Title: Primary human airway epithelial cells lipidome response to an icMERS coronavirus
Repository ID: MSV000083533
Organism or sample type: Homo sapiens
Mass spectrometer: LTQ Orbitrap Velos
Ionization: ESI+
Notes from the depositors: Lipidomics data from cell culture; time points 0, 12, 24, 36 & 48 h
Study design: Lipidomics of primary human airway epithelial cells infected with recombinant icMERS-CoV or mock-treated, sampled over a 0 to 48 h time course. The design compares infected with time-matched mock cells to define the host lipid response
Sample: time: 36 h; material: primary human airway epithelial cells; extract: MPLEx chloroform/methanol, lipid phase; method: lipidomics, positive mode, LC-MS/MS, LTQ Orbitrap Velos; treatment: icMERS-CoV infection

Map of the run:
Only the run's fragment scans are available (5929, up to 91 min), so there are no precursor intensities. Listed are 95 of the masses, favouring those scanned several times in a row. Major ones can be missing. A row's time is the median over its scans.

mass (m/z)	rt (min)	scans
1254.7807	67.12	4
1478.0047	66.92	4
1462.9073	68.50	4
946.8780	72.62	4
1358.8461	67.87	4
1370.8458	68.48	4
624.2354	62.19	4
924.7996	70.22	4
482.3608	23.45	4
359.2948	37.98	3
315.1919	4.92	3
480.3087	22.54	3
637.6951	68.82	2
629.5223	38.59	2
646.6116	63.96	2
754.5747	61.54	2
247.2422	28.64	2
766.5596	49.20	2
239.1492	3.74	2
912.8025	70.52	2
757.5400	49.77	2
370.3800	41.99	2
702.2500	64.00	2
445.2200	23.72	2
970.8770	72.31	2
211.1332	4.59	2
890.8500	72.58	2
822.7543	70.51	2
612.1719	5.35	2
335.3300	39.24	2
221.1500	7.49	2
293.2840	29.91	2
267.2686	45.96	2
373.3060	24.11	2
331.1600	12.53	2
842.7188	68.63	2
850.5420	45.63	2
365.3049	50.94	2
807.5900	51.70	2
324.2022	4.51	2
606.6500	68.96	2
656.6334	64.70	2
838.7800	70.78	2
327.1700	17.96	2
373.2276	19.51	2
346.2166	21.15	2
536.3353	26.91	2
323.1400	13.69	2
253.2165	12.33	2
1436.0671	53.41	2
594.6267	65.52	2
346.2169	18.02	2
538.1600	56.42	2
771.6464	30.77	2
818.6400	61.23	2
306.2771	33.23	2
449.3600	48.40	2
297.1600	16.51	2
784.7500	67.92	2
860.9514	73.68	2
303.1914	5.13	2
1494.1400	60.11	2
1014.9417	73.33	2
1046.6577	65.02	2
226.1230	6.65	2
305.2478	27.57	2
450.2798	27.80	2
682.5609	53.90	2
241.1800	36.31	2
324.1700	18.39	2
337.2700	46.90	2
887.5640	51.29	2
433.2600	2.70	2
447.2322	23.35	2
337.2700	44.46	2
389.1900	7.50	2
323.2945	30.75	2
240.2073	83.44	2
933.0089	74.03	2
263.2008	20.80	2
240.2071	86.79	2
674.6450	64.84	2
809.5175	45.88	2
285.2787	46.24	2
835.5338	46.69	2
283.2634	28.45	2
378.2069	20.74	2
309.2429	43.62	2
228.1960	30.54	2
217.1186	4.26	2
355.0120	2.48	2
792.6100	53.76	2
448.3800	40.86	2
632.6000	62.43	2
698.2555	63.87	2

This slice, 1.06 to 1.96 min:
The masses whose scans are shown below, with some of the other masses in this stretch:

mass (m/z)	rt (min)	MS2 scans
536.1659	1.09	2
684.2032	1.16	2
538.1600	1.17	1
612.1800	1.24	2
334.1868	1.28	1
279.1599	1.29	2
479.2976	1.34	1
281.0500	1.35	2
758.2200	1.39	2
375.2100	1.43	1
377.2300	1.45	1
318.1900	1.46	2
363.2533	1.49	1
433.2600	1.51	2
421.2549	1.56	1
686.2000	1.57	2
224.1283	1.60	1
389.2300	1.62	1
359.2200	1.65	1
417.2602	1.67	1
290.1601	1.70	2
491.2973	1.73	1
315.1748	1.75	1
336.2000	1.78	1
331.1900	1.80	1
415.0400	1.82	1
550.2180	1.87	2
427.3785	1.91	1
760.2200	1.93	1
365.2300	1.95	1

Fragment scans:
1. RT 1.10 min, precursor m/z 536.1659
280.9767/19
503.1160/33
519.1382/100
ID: Reads as siloxane background ion. This scan alone may not settle the call. Estimated probability 0.93.

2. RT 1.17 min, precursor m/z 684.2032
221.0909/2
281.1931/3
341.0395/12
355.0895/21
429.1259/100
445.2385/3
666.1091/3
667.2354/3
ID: Reads as siloxane background ion. This scan alone may not settle the call. Estimated probability 0.93.

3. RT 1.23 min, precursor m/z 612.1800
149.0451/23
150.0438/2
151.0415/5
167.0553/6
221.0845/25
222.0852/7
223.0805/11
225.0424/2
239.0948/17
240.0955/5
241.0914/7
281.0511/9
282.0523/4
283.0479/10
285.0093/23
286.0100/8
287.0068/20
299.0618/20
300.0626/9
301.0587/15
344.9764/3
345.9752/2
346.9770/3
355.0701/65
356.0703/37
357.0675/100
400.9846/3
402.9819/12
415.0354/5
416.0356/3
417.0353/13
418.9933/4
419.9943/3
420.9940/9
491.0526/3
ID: Reads as siloxane background ion. This scan alone may not settle the call. Estimated probability 0.93.

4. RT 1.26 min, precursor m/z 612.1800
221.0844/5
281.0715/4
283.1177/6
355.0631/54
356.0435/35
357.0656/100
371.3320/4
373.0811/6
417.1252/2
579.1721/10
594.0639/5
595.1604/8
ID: Reads as siloxane background ion. This scan alone may not settle the call. Estimated probability 0.93.

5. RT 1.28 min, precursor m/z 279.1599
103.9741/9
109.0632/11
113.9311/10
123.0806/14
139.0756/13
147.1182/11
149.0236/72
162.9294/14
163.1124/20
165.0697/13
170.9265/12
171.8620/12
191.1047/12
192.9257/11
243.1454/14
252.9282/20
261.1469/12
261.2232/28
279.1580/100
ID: C16H23O4+; most likely C16H22O4 as [M+H]+. No structure assigned.

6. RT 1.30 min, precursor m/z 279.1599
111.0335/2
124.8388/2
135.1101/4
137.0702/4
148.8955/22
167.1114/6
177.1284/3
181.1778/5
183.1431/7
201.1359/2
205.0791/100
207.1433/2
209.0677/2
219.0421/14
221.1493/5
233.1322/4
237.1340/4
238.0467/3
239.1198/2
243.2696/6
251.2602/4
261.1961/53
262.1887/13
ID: Ion formula probably C16H23O4+. This scan alone may not settle the call. Much of the strong signal is not assigned to this ion.

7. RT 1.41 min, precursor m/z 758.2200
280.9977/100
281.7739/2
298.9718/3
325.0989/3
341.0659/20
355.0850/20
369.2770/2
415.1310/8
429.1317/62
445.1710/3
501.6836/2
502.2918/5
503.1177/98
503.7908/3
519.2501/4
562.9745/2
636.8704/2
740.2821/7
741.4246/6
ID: Reads as siloxane background ion. This scan alone may not settle the call. Estimated probability 0.93.

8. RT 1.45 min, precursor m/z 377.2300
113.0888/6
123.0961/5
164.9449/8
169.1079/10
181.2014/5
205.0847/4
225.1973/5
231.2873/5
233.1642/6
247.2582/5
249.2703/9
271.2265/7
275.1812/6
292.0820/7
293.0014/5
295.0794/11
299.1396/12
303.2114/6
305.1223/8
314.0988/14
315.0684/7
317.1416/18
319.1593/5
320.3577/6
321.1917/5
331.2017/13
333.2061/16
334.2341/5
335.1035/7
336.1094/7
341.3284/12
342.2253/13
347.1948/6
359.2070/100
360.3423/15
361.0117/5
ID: Ion formula probably C20H34NaO5+. This scan alone may not settle the call. Much of the strong signal is not assigned to this ion.

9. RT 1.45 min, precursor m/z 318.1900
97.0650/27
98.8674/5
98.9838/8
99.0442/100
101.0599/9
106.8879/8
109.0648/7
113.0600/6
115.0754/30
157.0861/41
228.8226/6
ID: C15H28NO6+; most likely C15H24O6 as [M+NH4]+. No structure assigned. Estimated probability 0.91.

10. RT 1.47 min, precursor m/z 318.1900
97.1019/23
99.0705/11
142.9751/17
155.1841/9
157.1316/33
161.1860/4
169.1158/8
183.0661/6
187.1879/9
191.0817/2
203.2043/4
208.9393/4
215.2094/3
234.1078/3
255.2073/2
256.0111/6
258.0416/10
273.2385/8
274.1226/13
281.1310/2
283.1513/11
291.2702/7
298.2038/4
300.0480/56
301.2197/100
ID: The ion is C15H28NO6+. This scan alone may not settle the call. Much of the strong signal is not assigned to this ion.

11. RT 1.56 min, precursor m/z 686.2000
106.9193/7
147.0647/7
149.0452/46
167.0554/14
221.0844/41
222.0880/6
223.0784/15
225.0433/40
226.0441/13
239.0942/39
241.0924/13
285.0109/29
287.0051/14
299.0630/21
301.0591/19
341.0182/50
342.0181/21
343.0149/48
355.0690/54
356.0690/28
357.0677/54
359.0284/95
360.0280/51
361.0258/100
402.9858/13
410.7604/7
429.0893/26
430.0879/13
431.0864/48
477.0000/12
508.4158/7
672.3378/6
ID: Reads as siloxane background ion. Estimated probability 0.95.

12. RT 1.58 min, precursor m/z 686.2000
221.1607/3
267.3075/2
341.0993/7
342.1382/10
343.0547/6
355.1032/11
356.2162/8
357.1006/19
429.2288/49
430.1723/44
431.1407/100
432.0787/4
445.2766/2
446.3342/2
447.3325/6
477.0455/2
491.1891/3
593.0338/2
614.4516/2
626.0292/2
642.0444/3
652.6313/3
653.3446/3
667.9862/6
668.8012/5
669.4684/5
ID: Reads as siloxane background ion. This scan alone may not settle the call. Estimated probability 0.93.

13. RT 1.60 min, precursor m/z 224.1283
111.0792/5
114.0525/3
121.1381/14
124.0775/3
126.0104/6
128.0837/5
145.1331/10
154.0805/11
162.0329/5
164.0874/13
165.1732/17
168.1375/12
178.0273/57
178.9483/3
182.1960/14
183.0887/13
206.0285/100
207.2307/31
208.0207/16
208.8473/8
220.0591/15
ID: Ion formula probably C12H18NO3+. This scan alone may not settle the call. Much of the strong signal is not assigned to this ion.

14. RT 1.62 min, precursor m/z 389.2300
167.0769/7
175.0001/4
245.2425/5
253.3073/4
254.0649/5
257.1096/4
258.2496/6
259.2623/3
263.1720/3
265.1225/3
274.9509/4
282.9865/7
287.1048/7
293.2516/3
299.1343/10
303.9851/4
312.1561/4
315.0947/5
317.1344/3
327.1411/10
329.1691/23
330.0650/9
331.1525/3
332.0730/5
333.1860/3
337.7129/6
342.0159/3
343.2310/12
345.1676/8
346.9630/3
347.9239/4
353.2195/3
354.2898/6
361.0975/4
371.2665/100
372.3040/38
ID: Ion formula probably C21H34NaO5+. This scan alone may not settle the call. Much of the strong signal is not assigned to this ion.

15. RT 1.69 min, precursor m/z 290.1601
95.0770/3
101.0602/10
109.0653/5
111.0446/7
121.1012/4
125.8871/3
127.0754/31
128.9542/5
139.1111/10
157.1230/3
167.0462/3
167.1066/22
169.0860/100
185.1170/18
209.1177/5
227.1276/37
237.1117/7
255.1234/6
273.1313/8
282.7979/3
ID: The ion is C13H24NO6+. Estimated probability 0.99.

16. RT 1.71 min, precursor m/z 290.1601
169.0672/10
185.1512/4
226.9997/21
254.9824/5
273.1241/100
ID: The ion is C13H24NO6+. This scan alone may not settle the call. Much of the strong signal is not assigned to this ion.

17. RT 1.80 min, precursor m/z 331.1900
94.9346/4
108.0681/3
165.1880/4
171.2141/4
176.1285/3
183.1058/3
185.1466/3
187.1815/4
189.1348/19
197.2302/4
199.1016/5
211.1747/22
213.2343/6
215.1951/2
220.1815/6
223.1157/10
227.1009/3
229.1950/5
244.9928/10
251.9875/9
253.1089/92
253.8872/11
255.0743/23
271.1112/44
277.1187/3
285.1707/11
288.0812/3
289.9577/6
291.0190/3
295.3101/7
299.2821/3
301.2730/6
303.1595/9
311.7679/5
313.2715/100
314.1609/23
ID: Ion formula probably C20H27O4+. This scan alone may not settle the call. Much of the strong signal is not assigned to this ion.

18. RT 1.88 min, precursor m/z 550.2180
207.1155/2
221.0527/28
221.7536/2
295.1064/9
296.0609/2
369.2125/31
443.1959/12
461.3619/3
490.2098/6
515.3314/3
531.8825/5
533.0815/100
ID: Reads as siloxane background ion. This scan alone may not settle the call. Estimated probability 0.93.

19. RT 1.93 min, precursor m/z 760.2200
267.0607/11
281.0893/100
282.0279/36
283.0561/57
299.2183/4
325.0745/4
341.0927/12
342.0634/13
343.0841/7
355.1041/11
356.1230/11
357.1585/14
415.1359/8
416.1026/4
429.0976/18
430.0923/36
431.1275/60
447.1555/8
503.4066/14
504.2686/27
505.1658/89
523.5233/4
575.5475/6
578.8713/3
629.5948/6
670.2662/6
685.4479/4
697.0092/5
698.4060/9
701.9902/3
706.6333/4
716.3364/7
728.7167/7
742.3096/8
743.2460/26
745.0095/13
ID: Reads as siloxane background ion. This scan alone may not settle the call. Estimated probability 0.93.

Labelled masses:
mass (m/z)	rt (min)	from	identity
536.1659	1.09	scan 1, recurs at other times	probably a siloxane background ion (perhaps background, or a peak's tail)
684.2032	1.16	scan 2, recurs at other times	probably a siloxane background ion (perhaps background, or a peak's tail)
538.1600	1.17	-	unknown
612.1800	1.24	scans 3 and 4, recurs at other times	probably a siloxane background ion (perhaps background, or a peak's tail)
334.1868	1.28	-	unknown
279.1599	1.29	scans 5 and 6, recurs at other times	probably C16H22O4 [M+H]+ (perhaps background, or a peak's tail)
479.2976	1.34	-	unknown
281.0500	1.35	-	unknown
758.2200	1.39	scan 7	probably a siloxane background ion
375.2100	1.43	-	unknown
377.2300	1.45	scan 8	tentatively C20H34NaO5+ (the spectrum may be mixed)
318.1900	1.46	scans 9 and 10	probably C15H24O6 [M+NH4]+
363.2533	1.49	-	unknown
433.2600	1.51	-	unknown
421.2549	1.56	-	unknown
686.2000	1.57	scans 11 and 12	probably a siloxane background ion
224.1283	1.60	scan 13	tentatively C12H18NO3+ (the spectrum may be mixed)
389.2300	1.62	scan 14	tentatively C21H34NaO5+ (the spectrum may be mixed)
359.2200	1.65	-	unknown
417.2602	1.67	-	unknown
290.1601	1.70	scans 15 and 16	C13H24NO6+
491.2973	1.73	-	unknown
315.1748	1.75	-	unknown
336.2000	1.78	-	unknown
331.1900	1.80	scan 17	tentatively C20H27O4+ (the spectrum may be mixed)
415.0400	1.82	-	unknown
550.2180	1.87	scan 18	probably a siloxane background ion
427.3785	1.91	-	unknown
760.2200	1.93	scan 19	probably a siloxane background ion
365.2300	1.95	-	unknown